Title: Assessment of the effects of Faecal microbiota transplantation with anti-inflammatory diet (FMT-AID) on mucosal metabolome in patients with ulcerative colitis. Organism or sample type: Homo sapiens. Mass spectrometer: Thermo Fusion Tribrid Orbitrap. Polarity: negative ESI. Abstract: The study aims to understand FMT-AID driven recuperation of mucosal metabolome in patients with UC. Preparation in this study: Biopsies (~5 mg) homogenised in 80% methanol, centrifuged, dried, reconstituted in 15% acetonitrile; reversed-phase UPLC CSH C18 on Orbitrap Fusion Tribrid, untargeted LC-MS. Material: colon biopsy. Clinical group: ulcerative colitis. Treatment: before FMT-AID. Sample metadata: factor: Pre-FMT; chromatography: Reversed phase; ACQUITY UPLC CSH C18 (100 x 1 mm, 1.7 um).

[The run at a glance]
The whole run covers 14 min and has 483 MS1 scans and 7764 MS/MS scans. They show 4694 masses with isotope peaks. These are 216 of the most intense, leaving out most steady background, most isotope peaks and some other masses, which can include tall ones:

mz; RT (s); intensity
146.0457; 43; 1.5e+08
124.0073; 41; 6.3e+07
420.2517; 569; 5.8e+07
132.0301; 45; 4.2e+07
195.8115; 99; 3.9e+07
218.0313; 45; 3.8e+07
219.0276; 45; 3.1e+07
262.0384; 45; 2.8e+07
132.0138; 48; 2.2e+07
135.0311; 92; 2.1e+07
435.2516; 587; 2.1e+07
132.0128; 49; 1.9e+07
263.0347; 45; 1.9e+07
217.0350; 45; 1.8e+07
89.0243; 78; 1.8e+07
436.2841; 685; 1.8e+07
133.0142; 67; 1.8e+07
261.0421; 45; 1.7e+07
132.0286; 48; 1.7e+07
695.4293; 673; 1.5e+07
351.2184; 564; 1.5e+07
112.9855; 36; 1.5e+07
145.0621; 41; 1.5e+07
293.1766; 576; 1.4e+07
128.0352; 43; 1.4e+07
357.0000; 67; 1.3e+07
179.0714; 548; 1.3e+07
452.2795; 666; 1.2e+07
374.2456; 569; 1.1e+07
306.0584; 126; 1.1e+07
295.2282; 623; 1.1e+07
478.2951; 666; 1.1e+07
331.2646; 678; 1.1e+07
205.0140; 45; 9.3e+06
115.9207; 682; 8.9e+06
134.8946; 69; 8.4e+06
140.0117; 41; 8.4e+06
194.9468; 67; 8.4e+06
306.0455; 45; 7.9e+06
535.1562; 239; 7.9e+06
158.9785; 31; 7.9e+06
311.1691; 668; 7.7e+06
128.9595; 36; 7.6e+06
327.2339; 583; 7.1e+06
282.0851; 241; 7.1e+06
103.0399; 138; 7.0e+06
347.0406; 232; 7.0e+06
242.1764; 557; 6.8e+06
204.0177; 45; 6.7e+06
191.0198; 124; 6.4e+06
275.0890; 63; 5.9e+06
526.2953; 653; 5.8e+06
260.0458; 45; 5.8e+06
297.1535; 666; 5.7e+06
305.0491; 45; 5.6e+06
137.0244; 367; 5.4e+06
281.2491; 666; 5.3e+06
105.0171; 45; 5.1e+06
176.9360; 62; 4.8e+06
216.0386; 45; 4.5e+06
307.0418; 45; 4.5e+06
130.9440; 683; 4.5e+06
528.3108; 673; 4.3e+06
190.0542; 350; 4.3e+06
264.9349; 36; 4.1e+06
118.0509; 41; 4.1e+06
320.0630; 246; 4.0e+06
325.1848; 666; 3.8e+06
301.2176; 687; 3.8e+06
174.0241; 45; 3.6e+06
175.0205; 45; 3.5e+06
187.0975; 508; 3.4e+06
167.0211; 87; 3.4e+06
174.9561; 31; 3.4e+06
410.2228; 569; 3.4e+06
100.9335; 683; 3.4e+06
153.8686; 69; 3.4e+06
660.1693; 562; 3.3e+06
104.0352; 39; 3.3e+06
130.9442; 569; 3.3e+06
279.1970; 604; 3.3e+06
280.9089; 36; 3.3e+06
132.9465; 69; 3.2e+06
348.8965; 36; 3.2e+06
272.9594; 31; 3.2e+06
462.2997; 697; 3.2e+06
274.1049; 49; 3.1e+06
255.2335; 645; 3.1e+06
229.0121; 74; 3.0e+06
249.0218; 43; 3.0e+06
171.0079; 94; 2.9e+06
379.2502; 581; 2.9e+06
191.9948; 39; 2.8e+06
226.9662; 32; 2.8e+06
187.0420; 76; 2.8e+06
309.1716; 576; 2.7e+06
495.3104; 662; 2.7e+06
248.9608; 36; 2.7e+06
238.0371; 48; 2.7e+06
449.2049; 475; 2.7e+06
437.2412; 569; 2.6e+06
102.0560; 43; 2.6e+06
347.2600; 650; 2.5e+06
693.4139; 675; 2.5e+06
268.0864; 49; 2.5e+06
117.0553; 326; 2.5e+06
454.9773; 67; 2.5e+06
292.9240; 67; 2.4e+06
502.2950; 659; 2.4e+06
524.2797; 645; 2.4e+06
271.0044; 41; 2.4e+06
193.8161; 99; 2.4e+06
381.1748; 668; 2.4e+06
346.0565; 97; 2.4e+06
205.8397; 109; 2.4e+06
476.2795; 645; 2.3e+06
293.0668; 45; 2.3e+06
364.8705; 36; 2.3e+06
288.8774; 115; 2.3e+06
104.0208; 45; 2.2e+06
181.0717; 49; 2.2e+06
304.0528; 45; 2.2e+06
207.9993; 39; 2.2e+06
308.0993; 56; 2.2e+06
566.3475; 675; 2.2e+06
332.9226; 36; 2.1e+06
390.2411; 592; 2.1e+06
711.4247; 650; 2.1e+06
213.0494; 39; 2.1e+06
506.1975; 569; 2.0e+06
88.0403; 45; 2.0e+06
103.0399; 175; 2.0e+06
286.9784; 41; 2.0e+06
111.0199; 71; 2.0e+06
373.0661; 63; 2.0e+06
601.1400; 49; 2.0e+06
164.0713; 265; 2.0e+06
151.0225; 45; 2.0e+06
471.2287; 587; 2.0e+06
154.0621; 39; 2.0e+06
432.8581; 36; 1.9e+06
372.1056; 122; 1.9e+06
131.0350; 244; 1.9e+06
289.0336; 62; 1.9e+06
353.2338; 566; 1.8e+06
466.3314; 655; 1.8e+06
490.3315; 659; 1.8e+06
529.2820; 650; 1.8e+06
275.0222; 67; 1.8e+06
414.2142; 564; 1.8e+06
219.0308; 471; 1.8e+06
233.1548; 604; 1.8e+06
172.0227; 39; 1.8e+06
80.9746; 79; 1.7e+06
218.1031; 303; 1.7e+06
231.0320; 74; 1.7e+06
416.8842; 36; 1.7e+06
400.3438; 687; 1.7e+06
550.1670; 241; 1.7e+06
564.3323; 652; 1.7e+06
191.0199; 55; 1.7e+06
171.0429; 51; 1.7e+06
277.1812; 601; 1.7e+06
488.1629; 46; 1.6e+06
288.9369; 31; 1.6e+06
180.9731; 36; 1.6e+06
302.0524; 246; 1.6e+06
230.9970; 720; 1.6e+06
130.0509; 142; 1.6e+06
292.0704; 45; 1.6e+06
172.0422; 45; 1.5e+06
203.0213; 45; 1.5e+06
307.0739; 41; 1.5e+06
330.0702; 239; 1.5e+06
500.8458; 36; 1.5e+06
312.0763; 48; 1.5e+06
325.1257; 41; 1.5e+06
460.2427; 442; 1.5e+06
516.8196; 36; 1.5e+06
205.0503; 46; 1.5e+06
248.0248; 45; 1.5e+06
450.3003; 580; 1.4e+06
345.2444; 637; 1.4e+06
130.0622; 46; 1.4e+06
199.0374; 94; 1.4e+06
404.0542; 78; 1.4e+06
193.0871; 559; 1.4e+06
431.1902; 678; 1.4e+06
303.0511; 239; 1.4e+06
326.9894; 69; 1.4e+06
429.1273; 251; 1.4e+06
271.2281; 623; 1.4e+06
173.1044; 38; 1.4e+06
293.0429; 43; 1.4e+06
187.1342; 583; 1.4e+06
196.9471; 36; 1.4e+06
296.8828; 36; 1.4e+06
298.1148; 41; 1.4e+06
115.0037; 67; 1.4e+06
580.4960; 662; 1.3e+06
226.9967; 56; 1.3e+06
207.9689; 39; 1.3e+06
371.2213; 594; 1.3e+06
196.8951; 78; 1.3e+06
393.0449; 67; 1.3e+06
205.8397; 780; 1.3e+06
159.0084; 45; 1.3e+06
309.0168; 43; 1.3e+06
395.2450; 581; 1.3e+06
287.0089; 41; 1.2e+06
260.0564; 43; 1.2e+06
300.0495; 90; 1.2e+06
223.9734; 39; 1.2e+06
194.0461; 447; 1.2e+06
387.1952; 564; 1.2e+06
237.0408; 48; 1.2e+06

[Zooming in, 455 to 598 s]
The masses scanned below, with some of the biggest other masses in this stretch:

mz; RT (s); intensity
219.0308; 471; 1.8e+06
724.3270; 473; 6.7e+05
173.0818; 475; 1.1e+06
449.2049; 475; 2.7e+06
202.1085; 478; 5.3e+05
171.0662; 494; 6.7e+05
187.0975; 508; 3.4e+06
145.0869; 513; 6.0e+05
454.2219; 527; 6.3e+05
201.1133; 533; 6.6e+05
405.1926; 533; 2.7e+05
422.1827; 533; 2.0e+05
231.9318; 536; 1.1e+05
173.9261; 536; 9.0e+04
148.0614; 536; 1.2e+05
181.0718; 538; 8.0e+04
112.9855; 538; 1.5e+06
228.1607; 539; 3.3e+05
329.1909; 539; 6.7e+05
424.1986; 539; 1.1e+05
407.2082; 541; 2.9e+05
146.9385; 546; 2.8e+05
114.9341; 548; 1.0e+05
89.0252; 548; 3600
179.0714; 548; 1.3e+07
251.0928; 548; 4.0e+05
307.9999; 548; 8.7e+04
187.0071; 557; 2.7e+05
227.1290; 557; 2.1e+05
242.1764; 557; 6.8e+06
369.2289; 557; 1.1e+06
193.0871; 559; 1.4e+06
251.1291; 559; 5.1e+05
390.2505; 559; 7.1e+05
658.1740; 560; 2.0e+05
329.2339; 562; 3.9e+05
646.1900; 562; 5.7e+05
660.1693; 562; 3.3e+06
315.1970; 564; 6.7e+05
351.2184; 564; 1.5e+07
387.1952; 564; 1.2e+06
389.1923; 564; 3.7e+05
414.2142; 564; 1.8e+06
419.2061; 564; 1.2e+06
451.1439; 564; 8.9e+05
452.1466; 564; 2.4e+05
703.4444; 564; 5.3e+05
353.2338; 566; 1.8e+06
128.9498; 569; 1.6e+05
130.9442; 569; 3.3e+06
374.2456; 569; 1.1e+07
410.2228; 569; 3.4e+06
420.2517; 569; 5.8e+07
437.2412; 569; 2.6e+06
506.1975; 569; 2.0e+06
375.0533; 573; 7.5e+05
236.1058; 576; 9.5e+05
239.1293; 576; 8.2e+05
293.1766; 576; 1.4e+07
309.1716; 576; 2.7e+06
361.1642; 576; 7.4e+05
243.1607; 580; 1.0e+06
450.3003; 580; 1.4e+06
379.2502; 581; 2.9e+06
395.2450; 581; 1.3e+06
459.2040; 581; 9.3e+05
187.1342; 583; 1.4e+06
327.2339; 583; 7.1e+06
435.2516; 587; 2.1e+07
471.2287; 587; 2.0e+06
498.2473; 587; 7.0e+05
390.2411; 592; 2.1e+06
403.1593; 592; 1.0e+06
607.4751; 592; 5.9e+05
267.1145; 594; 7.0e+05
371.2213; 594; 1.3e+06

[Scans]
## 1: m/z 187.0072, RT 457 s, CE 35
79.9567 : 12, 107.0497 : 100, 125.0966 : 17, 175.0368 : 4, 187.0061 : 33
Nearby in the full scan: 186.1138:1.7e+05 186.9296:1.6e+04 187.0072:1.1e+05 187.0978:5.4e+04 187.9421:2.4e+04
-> Precursor loses SO3 to 107.0497. Ion C7H7O4S-, likely [M-H]- of C7H8O4S; structure open. A better scan would help confirm this.
Candidates for C7H8O4S [M-H]-, with the chance of each: p-Cresol sulfate, Cc1ccc(OS(=O)(=O)O)cc1: 0.14 | o-cresol sulfate, Cc1ccccc1OS(=O)(=O)O: 0.09 | 1-methyl-4-oxocyclohexa-2,5-diene-1-sulfonic acid, CC1(S(=O)(=O)O)C=CC(=O)C=C1: 0.05 | 3-prop-2-enylfuran-2-sulfonic acid, C=CCc1ccoc1S(=O)(=O)O: 0.05 | 4-methyl-5-oxocyclohexa-1,3-diene-1-sulfonic acid, CC1=CC=C(S(=O)(=O)O)CC1=O: 0.04 | something else: 0.63

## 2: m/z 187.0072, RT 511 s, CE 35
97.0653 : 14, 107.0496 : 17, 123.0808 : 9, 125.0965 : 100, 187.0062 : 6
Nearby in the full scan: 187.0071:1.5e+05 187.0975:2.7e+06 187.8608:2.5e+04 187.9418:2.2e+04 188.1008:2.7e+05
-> Ion C7H7O4S-, likely [M-H]- of C7H8O4S; structure open. Much of the strong signal is not assigned to this ion. The spectrum may be mixed.

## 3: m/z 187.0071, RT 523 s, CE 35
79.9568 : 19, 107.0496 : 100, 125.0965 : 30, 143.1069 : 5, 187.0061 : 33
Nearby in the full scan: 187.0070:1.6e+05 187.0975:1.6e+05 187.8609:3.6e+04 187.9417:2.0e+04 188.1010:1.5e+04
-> Ion C7H7O4S-, likely [M-H]- of C7H8O4S; structure open.
Candidates for C7H8O4S [M-H]-, with the chance of each: o-cresol sulfate, Cc1ccccc1OS(=O)(=O)O: 0.10 | p-Cresol sulfate, Cc1ccc(OS(=O)(=O)O)cc1: 0.09 | (3-methylphenyl) hydrogen sulfate, Cc1cccc(OS(=O)(=O)O)c1: 0.04 | something else: 0.77

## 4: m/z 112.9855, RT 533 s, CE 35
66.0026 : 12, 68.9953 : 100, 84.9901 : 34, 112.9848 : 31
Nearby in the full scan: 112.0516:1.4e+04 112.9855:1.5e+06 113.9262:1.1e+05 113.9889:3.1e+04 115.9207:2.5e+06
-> Peaks explained: 84.9901 CF3O-, 68.9953 CF3-. Ion C2F3O2-, likely [M-H]- of C2HF3O2; structure open.
Candidates for C2HF3O2 [M-H]-, with the chance of each: Trifluoroacetic acid, O=C(O)C(F)(F)F: 0.42 | 2,2-difluoro-2-hydroxyacetyl fluoride, O=C(F)C(O)(F)F: 0.19 | something else: 0.39

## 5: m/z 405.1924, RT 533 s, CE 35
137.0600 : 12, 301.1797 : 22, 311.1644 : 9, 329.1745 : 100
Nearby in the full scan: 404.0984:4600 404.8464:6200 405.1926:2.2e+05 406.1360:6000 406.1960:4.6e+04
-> Peaks explained: 329.1745 C20H25O4-, 311.1644 C20H23O3-, 301.1797 C19H25O3-, 137.0600 C8H9O2-. [M+HCOO]-, C21H28O5, CC12CCC(=O)C=C1CCC1C2C(=O)CC2(C)C1CCC2(O)C(=O)CO, Cortisone [level 2]

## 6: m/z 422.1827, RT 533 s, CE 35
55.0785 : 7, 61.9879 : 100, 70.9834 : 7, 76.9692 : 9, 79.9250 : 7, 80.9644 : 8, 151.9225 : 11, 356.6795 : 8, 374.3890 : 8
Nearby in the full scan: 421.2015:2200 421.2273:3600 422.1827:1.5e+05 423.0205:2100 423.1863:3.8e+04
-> Comes out with scan 5, and the two masses fit one molecule, C21H28O5, as [M+HCOO]- there and [M+NO3]- here. So this ion is probably C21H28NO8-.

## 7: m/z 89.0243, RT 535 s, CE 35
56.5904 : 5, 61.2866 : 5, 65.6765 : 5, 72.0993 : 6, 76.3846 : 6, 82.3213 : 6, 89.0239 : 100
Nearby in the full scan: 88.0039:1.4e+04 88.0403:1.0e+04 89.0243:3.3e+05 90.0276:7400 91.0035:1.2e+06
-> Best ion formula, uncertain: C3H5O3-. A better scan would help confirm this.

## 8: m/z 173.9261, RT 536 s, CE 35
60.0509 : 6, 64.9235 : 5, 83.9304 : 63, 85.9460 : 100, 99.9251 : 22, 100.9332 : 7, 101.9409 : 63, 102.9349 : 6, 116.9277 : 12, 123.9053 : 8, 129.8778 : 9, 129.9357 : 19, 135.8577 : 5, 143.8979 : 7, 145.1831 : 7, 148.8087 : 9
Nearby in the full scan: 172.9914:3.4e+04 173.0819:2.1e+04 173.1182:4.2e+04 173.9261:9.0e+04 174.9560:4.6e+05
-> Likely inorganic or metal-containing ion.

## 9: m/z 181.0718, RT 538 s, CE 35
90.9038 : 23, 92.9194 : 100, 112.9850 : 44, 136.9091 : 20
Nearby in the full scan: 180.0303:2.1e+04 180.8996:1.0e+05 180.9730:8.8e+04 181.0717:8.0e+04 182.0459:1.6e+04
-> Best ion formula, uncertain: C6H13O6-. A better scan would help confirm this. Much of the strong signal is not assigned to this ion. The spectrum may be mixed.

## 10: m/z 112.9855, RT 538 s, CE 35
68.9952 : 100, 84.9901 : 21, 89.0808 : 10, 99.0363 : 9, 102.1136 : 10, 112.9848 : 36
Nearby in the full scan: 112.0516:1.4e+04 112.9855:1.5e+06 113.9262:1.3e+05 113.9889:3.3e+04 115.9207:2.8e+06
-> Peaks explained: 84.9901 CF3O-, 68.9952 CF3-. Ion C2F3O2-, likely [M-H]- of C2HF3O2; structure open. Likely class: Carboxylic acids and derivatives.
Candidates for C2HF3O2 [M-H]-, with the chance of each: Trifluoroacetic acid, O=C(O)C(F)(F)F: 0.41 | 2,2-difluoro-2-hydroxyacetyl fluoride, O=C(F)C(O)(F)F: 0.21 | something else: 0.38

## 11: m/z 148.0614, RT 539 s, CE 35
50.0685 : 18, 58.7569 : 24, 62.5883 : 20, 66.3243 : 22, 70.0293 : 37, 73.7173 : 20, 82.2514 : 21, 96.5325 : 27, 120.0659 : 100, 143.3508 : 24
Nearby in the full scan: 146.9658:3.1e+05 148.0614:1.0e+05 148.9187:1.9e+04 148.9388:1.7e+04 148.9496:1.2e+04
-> Precursor loses CO to 120.0659. Best ion formula, uncertain: C5H10NO4-. A better scan would help confirm this. Much of the strong signal is not assigned to this ion.

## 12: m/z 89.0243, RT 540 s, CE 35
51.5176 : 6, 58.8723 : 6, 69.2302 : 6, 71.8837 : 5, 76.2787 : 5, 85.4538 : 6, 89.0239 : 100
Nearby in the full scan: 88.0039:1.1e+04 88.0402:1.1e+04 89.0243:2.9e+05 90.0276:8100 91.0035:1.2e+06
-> Best ion formula, uncertain: C3H5O3-. A better scan would help confirm this.

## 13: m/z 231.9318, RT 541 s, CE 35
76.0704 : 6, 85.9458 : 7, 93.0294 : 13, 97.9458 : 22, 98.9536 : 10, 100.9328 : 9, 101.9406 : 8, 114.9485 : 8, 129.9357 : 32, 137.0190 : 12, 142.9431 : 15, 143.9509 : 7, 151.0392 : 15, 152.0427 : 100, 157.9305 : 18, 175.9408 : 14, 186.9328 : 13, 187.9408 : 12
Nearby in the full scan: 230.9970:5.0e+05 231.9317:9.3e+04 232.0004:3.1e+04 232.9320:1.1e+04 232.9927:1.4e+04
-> Likely inorganic or metal-containing ion.

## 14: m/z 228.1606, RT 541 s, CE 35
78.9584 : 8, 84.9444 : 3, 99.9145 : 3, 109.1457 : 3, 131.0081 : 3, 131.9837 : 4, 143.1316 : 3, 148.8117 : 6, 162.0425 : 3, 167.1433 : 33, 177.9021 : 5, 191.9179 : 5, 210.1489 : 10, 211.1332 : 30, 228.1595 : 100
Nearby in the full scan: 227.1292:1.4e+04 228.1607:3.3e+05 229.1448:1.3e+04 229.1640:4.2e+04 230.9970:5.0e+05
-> Precursor loses NH3 to 211.1332, H2O to 210.1489. Ion formula C12H22NO3-; adduct and structure open. A better scan would help confirm this.

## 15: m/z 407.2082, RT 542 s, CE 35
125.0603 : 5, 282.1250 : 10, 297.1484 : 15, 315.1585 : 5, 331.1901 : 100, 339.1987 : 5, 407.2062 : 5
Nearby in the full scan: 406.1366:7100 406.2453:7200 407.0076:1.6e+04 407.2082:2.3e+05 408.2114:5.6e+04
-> Neutral formula C21H30O5 ([M+HCOO]-); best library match Hydrocortisone, SMILES CC12CCC(=O)C=C1CCC1C2C(O)CC2(C)C1CCC2(O)C(=O)CO.

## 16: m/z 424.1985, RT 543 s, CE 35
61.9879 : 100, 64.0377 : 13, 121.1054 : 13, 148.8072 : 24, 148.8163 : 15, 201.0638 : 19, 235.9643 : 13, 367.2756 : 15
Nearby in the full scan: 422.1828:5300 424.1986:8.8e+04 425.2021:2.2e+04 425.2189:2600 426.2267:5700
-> Comes out with scan 15, and the two masses fit one molecule, C21H30O5, as [M+HCOO]- there and [M+NO3]- here. Without that clue: Tentative formulas, best first: C21H30NO8-, score 0.25. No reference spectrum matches.

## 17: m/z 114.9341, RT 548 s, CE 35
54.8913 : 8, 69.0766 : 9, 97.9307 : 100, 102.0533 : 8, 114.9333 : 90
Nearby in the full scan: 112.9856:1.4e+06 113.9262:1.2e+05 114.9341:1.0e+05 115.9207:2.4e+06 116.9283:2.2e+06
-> Likely inorganic or metal-containing ion.

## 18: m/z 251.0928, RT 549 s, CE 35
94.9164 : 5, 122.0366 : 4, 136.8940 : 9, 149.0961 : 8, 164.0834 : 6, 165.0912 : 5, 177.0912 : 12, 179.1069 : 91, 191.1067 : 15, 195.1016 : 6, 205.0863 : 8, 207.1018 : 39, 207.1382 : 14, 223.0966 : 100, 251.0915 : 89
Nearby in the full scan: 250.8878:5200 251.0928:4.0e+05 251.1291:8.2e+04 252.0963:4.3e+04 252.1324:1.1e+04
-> Peaks explained: 223.0966 C12H15O4-, 179.1069 C11H15O2-. Ion formula C13H15O5-; adduct and structure open.

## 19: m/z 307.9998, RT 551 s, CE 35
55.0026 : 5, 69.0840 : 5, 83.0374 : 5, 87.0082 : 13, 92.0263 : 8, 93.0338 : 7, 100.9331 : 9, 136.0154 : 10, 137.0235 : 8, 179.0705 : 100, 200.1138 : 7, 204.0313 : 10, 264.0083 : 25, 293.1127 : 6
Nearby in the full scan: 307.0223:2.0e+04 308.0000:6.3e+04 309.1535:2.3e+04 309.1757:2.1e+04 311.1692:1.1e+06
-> Precursor loses CO2 to 264.0083. Formula: undetermined. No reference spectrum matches.

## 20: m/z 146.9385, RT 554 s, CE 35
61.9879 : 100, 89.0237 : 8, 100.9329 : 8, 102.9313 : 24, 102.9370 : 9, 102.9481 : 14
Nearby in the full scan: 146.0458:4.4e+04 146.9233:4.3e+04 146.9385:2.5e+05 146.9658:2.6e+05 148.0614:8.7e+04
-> Formula: undetermined. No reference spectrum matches. The spectrum may be mixed.

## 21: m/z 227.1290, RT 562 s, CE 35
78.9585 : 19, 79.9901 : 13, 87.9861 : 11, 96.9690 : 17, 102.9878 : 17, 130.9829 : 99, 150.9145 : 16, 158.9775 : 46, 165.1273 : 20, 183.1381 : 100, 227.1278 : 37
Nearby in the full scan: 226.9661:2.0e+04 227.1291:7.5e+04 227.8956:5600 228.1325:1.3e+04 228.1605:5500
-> Precursor loses CO2 to 183.1381. Peaks explained: 183.1381 C11H19O2-, 165.1273 C11H17O-. Tentatively the lipid FA 12:2;O2 (C12H20O4, [M-H]-). Much of the strong signal is not assigned to this ion.

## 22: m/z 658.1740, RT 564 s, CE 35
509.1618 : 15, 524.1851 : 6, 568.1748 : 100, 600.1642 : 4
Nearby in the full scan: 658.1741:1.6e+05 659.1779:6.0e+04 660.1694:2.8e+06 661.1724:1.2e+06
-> Tentative formulas, best first: C38H28NO10-, score 0.52. If right, neutral C38H29NO10, [M-H]-. If C38H28NO10-: peaks explained: 568.1748 C36H26NO6-, 524.1851 C35H26NO4-. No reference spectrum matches.

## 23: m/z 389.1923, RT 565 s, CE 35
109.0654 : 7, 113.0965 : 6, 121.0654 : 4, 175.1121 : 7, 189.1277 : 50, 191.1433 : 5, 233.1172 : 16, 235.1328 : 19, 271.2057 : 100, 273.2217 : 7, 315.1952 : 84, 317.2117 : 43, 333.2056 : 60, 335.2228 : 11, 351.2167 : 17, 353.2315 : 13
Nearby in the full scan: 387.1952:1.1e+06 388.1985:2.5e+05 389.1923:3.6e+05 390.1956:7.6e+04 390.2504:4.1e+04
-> [M+Cl]- of C20H32O5; probably Prostaglandin E2, CCCCCC(O)C=CC1C(O)CC(=O)C1CC=CCCCC(=O)O or a near isomer. What was isolated is the M+2 isotope of that ion.

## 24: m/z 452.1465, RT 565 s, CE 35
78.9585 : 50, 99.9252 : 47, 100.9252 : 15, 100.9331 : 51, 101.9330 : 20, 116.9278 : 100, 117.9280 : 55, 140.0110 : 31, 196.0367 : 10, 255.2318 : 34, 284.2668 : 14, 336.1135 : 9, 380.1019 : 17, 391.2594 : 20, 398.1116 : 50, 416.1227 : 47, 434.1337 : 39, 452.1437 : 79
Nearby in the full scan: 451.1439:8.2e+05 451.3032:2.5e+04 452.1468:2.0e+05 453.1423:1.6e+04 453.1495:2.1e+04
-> Precursor loses H2O to 434.1337, 2 H2O to 416.1227, 3 H2O to 398.1116. Formula: undetermined. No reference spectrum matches.

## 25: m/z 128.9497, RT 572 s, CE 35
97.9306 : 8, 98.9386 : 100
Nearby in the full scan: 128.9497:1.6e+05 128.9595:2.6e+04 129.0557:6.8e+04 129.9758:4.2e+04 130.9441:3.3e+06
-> Likely inorganic or metal-containing ion.

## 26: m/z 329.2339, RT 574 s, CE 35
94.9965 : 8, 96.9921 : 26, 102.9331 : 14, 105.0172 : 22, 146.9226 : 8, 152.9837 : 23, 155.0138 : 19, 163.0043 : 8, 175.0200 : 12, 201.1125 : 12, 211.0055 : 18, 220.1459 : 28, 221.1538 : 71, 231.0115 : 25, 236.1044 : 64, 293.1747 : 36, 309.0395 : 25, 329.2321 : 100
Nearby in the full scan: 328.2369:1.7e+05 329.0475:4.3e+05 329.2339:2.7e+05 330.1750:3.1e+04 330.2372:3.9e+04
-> Fragment formulas: 201.1125 C10H17O4-, 96.9921 C4HO3-. Ion formula C18H33O5-; adduct and structure open. Much of the strong signal is not assigned to this ion. The spectrum may be mixed.

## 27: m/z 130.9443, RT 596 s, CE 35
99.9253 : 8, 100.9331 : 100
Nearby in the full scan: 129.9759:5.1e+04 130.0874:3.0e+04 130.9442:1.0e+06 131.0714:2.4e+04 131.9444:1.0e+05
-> Likely inorganic or metal-containing ion.

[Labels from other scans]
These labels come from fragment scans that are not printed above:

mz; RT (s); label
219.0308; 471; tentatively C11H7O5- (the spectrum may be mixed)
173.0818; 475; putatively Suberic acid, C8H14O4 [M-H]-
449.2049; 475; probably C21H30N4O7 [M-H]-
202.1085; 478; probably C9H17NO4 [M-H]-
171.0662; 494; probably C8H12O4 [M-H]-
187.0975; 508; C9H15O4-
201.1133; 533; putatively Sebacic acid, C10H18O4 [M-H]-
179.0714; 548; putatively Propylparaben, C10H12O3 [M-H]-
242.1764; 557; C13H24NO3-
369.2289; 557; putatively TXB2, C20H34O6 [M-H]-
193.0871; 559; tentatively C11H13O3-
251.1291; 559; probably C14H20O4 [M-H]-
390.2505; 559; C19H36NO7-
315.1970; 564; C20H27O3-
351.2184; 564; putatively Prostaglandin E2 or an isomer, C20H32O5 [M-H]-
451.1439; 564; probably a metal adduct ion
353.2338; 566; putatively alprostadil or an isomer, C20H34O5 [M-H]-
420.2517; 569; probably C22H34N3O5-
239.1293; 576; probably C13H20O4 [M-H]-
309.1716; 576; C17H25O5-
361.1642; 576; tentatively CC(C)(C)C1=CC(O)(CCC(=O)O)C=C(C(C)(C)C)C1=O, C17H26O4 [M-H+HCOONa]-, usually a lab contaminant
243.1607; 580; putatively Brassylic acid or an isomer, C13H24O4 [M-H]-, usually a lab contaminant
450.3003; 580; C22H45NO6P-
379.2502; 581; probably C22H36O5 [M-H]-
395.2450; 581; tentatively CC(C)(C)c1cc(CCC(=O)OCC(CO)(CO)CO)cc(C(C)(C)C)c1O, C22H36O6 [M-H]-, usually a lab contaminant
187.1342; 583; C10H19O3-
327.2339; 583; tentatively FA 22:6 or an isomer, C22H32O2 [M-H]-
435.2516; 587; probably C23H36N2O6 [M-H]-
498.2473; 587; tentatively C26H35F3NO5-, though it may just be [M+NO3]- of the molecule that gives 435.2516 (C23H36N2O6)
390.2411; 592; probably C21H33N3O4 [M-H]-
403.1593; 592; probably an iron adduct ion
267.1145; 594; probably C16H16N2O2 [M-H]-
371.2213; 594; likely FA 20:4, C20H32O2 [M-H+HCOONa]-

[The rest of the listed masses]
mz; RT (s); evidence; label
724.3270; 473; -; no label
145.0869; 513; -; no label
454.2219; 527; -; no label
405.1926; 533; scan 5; putatively Cortisone, C21H28O5 [M+HCOO]-
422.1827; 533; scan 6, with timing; probably [M+NO3]- of the molecule that gives 405.1926 (putatively Cortisone)
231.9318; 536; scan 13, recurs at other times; probably an inorganic or metal-containing ion (perhaps background, or a peak's tail)
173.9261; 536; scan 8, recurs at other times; probably an inorganic or metal-containing ion (perhaps background, or a peak's tail)
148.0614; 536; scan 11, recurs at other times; tentatively C5H10NO4- (the spectrum may be mixed) (perhaps background, or a peak's tail)
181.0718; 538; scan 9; tentatively C6H13O6- (the spectrum may be mixed)
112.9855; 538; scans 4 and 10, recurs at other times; probably C2HF3O2 [M-H]- (perhaps background, or a peak's tail)
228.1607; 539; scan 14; probably C12H22NO3-
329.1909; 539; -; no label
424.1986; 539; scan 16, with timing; probably [M+NO3]- of the molecule that gives 407.2082 (putatively Hydrocortisone)
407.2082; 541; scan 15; putatively Hydrocortisone, C21H30O5 [M+HCOO]-
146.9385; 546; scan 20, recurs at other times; no label (perhaps background, or a peak's tail)
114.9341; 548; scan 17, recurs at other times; probably an inorganic or metal-containing ion (perhaps background, or a peak's tail)
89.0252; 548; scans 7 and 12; tentatively C3H5O3-
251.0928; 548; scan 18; C13H15O5-
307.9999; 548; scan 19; no label
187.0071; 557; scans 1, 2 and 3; probably C7H8O4S [M-H]-
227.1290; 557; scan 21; tentatively FA 12:2;O2, C12H20O4 [M-H]- (the spectrum may be mixed)
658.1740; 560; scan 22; no label
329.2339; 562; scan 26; probably C18H33O5- (the spectrum may be mixed)
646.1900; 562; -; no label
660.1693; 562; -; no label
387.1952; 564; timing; probably [M+Cl]- of the molecule that gives 351.2184 (putatively Prostaglandin E2 or an isomer)
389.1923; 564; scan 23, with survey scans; probably an isotope peak of 387.1952
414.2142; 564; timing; probably [M+NO3]- of the molecule that gives 351.2184 (putatively Prostaglandin E2 or an isomer)
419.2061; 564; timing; probably [M-H+HCOONa]- of the molecule that gives 351.2184 (putatively Prostaglandin E2 or an isomer)
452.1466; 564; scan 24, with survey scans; probably an isotope peak of 451.1439
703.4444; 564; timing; probably [2M-H]- of the molecule that gives 351.2184 (putatively Prostaglandin E2 or an isomer)
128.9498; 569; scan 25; probably an inorganic or metal-containing ion
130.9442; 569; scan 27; probably an inorganic or metal-containing ion
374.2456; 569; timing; probably [M-H]- of the molecule that gives 420.2517 (C21H33N3O3)
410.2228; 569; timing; probably [M+Cl]- of the molecule that gives 420.2517 (C21H33N3O3)
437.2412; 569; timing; probably [M+NO3]- of the molecule that gives 420.2517 (C21H33N3O3)
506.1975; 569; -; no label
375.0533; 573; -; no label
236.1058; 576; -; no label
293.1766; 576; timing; probably [M-H]- of the molecule that gives 361.1642 (tentatively CC(C)(C)C1=CC(O)(CCC(=O)O)C=C(C(C)(C)C)C1=O), usually a lab contaminant
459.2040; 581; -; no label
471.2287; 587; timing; probably [M+Cl]- of the molecule that gives 435.2516 (C23H36N2O6)
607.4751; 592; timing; probably [2M-H]- of the molecule that gives 371.2213 (likely FA 20:4)

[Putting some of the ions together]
- At 533 s, 2 masses probably come from one molecule, putatively Cortisone (C21H28O5): 405.1926 [M+HCOO]- and 422.1827 [M+NO3]-.
- At 541 s, 2 masses probably come from one molecule, putatively Hydrocortisone (C21H30O5): 407.2082 [M+HCOO]- and 424.1986 [M+NO3]-.
- At 564 s, 5 masses probably come from one molecule, putatively Prostaglandin E2 or an isomer (C20H32O5): 351.2184 [M-H]-, 387.1952 [M+Cl]-, 414.2142 [M+NO3]-, 419.2061 [M-H+HCOONa]- and 703.4444 [2M-H]-.
- At 569 s, 4 masses probably come from one molecule, C21H33N3O3: 420.2517 [M+HCOO]-, 374.2456 [M-H]-, 410.2228 [M+Cl]- and 437.2412 [M+NO3]-.
- At 576 s, 2 masses probably come from one molecule, tentatively CC(C)(C)C1=CC(O)(CCC(=O)O)C=C(C(C)(C)C)C1=O (C17H26O4), usually a lab contaminant: 361.1642 [M-H+HCOONa]- and 293.1766 [M-H]-.
- At 587 s, 2 masses probably come from one molecule, C23H36N2O6: 435.2516 [M-H]- and 471.2287 [M+Cl]-.
- At 594 s, 2 masses probably come from one molecule, likely FA 20:4 (C20H32O2): 371.2213 [M-H+HCOONa]- and 607.4751 [2M-H]-.